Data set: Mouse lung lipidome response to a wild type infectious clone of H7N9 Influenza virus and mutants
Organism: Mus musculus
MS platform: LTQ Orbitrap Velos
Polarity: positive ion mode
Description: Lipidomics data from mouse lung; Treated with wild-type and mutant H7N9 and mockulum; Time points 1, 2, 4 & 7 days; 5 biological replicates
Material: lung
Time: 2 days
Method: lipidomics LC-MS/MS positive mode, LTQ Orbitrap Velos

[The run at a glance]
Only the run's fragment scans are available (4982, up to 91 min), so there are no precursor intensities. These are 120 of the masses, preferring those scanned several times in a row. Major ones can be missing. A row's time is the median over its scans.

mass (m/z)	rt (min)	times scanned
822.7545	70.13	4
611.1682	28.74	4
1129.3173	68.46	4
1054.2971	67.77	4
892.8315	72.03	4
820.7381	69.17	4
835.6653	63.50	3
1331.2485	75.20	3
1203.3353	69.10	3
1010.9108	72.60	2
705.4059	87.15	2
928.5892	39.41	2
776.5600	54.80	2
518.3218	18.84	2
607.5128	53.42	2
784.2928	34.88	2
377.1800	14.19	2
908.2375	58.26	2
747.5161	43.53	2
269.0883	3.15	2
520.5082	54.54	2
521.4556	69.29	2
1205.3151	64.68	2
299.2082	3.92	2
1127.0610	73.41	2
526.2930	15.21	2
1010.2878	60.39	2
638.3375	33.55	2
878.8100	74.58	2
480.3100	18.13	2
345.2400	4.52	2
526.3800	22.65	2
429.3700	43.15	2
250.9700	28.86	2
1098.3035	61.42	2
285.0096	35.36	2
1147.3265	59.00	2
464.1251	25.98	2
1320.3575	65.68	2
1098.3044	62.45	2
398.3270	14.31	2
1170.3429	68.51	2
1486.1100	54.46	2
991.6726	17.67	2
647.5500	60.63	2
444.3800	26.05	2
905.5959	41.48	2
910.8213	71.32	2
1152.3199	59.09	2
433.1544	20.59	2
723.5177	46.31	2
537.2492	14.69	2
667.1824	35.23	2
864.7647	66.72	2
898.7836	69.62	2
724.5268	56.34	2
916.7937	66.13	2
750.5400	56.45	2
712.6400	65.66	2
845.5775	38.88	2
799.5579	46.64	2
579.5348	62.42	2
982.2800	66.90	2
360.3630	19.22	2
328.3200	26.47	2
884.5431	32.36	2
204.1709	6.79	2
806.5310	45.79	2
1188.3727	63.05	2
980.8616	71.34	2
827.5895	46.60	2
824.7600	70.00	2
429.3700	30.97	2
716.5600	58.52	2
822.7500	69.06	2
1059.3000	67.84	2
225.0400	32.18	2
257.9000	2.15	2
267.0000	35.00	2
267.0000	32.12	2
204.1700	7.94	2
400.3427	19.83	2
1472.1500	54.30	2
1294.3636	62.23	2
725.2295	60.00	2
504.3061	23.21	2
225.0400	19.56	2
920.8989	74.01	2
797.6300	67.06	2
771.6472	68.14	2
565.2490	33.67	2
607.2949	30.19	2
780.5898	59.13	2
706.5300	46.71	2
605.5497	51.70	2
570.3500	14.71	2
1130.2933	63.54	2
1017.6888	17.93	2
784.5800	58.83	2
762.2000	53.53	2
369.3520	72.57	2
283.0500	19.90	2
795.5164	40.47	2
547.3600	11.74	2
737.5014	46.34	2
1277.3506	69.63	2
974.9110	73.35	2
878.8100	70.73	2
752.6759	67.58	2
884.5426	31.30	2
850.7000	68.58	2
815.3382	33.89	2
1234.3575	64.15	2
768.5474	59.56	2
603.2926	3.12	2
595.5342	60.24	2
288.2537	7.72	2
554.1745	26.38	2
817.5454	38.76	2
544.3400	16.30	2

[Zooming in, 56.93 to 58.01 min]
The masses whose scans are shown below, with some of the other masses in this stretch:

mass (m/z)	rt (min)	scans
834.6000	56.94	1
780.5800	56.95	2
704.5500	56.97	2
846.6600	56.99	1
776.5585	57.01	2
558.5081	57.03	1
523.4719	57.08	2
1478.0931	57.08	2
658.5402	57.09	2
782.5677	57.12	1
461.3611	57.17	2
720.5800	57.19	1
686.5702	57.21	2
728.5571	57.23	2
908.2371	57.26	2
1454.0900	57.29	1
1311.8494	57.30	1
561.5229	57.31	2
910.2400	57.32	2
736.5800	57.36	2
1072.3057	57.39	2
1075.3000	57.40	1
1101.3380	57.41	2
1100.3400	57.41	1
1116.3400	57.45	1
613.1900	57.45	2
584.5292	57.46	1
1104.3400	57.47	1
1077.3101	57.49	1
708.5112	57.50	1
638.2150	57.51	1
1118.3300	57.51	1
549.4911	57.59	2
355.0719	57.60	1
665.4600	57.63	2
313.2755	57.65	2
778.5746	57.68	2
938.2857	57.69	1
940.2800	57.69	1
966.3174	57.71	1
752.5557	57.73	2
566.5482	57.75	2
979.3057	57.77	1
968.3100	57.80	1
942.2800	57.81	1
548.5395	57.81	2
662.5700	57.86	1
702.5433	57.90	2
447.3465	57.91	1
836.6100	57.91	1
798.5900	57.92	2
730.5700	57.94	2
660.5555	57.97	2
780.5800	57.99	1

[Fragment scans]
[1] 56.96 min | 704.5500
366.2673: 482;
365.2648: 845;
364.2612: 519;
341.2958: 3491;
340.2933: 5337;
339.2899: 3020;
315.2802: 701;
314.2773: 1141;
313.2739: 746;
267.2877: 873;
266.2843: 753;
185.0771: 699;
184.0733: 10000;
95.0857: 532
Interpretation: Tentatively the lipid PE O-34:2 (C39H76NO7P, [M+H]+). What was isolated is the M+2 isotope of that ion. Confidence 0.69.

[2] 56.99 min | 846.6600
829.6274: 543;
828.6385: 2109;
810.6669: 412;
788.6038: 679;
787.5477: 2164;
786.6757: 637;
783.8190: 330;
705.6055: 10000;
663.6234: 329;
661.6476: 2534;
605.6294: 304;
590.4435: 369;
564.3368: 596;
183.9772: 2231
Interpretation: Tentative composition C54H88NO6+. Confidence 0.87.
Assigned peaks: 705.6055: C44H81O6+

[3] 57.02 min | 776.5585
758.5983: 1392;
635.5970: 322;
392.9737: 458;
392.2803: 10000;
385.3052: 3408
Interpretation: Ion formula C45H79NO7P+; adduct and structure open. A better scan would help confirm this. Confidence 0.98.
Assigned peaks: 392.2803: C23H38NO4+

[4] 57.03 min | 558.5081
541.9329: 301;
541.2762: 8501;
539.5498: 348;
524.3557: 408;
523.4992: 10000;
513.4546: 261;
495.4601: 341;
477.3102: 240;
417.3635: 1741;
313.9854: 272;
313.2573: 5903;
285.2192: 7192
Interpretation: Tentative composition C33H68NO5+.

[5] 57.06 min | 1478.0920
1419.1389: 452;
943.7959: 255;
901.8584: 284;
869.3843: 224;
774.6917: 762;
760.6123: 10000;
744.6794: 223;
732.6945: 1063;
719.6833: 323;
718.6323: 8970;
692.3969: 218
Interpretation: Tentative composition C82H156N2NaO14P2+. This ion alone may not settle the call. Some main peaks are unassigned, so the spectrum may be mixed.

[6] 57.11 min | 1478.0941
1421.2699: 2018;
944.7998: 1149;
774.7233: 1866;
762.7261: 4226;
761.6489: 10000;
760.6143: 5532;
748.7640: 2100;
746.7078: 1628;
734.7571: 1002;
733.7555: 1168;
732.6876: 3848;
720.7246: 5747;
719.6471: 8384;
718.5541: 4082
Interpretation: Tentative composition C82H156N2NaO14P2+. This ion alone may not settle the call. Some main peaks are unassigned, so the spectrum may be mixed.

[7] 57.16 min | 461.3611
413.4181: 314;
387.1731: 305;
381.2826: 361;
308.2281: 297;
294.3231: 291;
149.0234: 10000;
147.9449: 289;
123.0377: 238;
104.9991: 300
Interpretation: Tentative composition C29H49O4+. Confidence 0.56.
Assigned peaks: 149.0234: C8H5O3+
Ranked candidates for C29H48O4 [M+H]+: 1-O-decyl 2-O-undecyl benzene-1,2-dicarboxylate, CCCCCCCCCCCOC(=O)c1ccccc1C(=O)OCCCCCCCCCC, p=0.16 | 1-O-decyl 2-O-(9-methyldecyl) benzene-1,2-dicarboxylate, CCCCCCCCCCOC(=O)c1ccccc1C(=O)OCCCCCCCCC(C)C, p=0.04 | 1-O-hexadecyl 2-O-(3-methylbutyl) benzene-1,2-dicarboxylate, CCCCCCCCCCCCCCCCOC(=O)c1ccccc1C(=O)OCCC(C)C, p=0.04 | other, p=0.76

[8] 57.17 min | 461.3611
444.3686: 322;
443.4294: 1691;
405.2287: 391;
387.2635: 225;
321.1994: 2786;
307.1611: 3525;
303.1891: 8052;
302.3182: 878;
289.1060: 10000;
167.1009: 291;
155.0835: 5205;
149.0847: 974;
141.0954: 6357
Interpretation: Tentative composition C29H49O4+. A better scan would help confirm this. Some main peaks are unassigned, so the spectrum may be mixed.

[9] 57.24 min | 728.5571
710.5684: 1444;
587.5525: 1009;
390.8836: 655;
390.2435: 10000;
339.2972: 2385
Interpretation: Ion formula C41H79NO7P+; adduct and structure open. A better scan would help confirm this.

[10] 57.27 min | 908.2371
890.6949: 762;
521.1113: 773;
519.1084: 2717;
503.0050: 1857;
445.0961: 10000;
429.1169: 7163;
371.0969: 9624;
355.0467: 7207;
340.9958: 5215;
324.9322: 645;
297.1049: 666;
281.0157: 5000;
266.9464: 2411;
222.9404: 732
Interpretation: Likely siloxane background ion. A better scan would help confirm this. Confidence 0.93.

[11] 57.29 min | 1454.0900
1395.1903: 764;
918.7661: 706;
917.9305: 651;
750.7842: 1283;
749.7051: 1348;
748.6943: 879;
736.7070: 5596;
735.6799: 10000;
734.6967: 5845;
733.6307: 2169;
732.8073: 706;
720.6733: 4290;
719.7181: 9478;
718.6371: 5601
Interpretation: Tentative composition C80H156N2NaO14P2+. This ion alone may not settle the call. Some main peaks are unassigned, so the spectrum may be mixed.

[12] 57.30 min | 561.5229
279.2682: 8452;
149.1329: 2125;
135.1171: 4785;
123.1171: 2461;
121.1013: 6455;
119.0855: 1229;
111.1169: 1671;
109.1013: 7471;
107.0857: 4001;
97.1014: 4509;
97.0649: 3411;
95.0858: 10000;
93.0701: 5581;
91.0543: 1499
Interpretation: C37H69O3+; most likely C37H68O3 as [M+H]+. No structure assigned. Confidence 0.81.
Assigned peaks: 91.0543: C7H7+ | 93.0701: C7H9+ | 95.0858: C7H11+ | 97.0649: C6H9O+ | 97.1014: C7H13+ | 107.0857: C8H11+ | 109.1013: C8H13+ | 111.1169: C8H15+ | 119.0855: C9H11+ | 121.1013: C9H13+ | 123.1171: C9H15+ | 135.1171: C10H15+ | 149.1329: C11H17+ | 279.2682: C19H35O+

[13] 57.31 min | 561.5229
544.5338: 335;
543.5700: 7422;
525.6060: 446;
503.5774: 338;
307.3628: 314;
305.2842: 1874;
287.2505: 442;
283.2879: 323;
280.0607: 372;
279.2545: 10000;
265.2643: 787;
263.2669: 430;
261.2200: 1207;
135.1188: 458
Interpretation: Tentative composition C37H69O3+. A better scan would help confirm this. Some main peaks are unassigned, so the spectrum may be mixed.

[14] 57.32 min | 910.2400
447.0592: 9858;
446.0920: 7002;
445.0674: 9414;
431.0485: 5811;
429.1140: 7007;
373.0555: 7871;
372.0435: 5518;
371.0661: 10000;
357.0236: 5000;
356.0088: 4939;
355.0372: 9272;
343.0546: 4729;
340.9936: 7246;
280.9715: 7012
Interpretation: Likely siloxane background ion. A better scan would help confirm this. Confidence 0.93.

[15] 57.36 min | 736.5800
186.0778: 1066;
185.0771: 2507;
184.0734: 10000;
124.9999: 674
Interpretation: Tentatively the lipid PC O-32:0;O (C40H82NO8P, [M+H]+). Confidence 0.83.
Assigned peaks: 124.9999: C2H6O4P+ | 184.0734: C5H15NO4P+

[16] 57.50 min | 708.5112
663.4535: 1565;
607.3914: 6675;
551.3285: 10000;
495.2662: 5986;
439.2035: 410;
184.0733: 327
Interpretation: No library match. Tentative formulas, best first: C44H71NO4P+, score 0.12. Neutral losses: C2H7N to 663.4535.

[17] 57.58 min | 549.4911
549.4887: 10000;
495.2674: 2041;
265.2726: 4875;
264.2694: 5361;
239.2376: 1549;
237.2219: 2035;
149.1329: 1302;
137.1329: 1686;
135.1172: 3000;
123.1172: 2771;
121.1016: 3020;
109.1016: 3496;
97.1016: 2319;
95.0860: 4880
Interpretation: Tentative composition C35H65O4+. A better scan would help confirm this. Confidence 0.61.
Assigned peaks: 95.0860: C7H11+ | 97.1016: C7H13+ | 109.1016: C8H13+ | 121.1016: C9H13+ | 123.1172: C9H15+ | 135.1172: C10H15+ | 137.1329: C10H17+ | 149.1329: C11H17+ | 237.2219: C16H29O+ | 239.2376: C16H31O+ | 549.4887: C35H65O4+ precursor

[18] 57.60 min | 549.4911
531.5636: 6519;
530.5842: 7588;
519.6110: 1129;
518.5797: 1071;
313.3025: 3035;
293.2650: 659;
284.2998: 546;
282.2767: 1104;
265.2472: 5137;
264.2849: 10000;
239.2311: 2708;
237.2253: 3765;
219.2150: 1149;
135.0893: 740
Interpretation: Tentative composition C35H65O4+. A better scan would help confirm this. Some main peaks are unassigned, so the spectrum may be mixed.

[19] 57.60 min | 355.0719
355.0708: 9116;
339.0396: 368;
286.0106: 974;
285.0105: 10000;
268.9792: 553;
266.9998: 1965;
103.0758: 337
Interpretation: Likely siloxane background ion. Confidence 0.95.

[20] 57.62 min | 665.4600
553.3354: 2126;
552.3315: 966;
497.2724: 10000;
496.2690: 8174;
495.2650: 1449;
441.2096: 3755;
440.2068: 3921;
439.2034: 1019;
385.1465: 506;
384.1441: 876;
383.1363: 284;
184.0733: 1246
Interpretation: Tentative composition C42H64O4P+. What was isolated is the M+2 isotope of that ion.

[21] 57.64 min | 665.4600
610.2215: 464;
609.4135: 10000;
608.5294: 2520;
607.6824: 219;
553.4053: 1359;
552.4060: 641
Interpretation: Tentative composition C42H64O4P+. What was isolated is the M+2 isotope of that ion.

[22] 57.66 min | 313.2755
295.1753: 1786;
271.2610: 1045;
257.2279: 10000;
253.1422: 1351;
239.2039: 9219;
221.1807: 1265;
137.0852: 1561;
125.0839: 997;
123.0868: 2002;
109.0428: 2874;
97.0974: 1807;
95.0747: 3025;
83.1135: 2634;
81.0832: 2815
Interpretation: Ion formula C19H37O3+; adduct and structure open. A better scan would help confirm this. Some main peaks are unassigned, so the spectrum may be mixed.

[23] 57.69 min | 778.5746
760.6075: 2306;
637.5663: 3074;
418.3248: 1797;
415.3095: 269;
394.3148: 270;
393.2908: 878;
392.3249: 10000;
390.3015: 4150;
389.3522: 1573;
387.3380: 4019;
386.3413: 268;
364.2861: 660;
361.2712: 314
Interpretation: Tentative composition C45H81NO7P+. Confidence 0.73.
Assigned peaks: 364.2861: C22H38NO3+ | 390.3015: C24H40NO3+ | 637.5663: C40H78O3P+

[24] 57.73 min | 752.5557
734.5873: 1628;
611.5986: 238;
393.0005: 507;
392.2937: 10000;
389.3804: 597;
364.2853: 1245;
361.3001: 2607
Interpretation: Tentative composition C43H79NO7P+. Confidence 0.59.
Assigned peaks: 364.2853: C22H38NO3+ | 389.3804: C27H49O+

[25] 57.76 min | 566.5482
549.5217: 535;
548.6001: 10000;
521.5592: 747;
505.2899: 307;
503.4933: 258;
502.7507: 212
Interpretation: Tentative composition C36H72NO3+. A better scan would help confirm this. Some main peaks are unassigned, so the spectrum may be mixed.

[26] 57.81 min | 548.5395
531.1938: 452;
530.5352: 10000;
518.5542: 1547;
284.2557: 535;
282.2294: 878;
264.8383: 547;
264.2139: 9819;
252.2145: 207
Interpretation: Ion formula C36H70NO2+; adduct and structure open. A better scan would help confirm this. Some main peaks are unassigned, so the spectrum may be mixed.

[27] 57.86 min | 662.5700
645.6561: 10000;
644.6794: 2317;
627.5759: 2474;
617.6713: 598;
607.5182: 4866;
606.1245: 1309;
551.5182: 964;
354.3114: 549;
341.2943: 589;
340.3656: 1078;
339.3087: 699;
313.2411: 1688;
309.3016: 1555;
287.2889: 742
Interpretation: Tentative composition C41H76NO5+. A better scan would help confirm this. Some main peaks are unassigned, so the spectrum may be mixed.

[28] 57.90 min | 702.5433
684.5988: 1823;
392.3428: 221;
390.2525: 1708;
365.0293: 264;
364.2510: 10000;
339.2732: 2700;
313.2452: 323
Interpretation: Tentative composition C39H77NO7P+. A better scan would help confirm this.

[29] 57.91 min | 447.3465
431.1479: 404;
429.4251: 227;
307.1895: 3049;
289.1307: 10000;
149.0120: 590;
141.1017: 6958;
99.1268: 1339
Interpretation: Tentative composition C28H47O4+. A better scan would help confirm this. Some main peaks are unassigned, so the spectrum may be mixed.

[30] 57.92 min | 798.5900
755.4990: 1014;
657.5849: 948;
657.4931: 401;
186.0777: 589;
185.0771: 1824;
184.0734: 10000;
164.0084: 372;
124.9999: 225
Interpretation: Tentative composition C45H83NO8P+. What was isolated is the M+2 isotope of that ion. Confidence 0.60.

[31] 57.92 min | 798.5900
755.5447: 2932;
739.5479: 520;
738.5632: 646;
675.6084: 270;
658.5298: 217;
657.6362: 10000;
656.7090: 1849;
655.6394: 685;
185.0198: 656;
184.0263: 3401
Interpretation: Tentative composition C45H83NO8P+. What was isolated is the M+2 isotope of that ion.

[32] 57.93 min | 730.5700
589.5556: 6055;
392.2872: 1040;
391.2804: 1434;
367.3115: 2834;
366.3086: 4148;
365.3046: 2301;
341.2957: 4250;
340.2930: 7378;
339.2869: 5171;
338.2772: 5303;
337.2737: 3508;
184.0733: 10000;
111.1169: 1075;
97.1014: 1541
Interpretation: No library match. No confident formula. Fragments with one fitting formula: 111.1169 C8H15+, 97.1014 C7H13+.

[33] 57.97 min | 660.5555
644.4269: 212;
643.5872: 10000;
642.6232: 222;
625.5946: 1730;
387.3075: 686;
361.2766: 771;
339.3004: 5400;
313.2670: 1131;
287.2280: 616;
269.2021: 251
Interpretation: Tentative composition C41H74NO5+. A better scan would help confirm this. Some main peaks are unassigned, so the spectrum may be mixed.

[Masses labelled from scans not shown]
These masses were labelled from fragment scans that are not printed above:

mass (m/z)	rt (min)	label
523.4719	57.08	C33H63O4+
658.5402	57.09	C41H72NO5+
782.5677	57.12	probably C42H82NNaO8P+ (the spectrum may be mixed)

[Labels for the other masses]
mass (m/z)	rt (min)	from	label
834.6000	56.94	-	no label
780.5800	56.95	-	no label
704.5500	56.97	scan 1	perhaps an isotope peak of C39H77NO7P+
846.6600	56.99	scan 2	tentatively C54H88NO6+
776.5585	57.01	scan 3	probably C45H79NO7P+
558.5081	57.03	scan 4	tentatively C33H68NO5+
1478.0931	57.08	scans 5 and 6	tentatively C82H156N2NaO14P2+ (the spectrum may be mixed)
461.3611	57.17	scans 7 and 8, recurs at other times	tentatively C29H49O4+ (perhaps background, or a peak's tail)
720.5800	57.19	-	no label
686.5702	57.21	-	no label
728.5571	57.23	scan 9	probably C41H79NO7P+
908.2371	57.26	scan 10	probably a siloxane background ion
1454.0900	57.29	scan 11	tentatively C80H156N2NaO14P2+ (the spectrum may be mixed)
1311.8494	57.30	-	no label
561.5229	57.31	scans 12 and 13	probably C37H68O3 [M+H]+
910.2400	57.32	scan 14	probably a siloxane background ion
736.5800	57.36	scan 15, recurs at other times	tentatively PC O-32:0;O, C40H82NO8P [M+H]+ (perhaps background, or a peak's tail)
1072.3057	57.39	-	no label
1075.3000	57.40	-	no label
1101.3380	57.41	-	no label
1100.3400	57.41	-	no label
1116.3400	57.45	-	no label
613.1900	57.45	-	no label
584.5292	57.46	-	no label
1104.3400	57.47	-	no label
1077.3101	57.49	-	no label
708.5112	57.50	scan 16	no label
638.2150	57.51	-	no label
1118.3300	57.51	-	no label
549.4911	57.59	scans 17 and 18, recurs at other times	tentatively C35H65O4+ (perhaps background, or a peak's tail)
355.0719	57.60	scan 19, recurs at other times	probably a siloxane background ion (perhaps background, or a peak's tail)
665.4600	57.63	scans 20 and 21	perhaps an isotope peak of C42H64O4P+
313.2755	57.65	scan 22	probably C19H37O3+ (the spectrum may be mixed)
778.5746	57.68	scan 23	tentatively C45H81NO7P+
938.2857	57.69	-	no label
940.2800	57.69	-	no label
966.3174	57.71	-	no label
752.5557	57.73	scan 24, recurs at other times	tentatively C43H79NO7P+ (perhaps background, or a peak's tail)
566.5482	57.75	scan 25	tentatively C36H72NO3+ (the spectrum may be mixed)
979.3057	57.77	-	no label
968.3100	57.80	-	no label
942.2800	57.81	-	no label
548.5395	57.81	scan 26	probably C36H70NO2+ (the spectrum may be mixed)
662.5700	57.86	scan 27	tentatively C41H76NO5+ (the spectrum may be mixed)
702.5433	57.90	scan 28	tentatively C39H77NO7P+
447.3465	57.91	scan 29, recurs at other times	tentatively C28H47O4+ (the spectrum may be mixed) (perhaps background, or a peak's tail)
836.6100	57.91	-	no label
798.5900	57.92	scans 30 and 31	perhaps an isotope peak of C45H83NO8P+
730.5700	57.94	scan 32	no label
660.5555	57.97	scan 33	tentatively C41H74NO5+ (the spectrum may be mixed)
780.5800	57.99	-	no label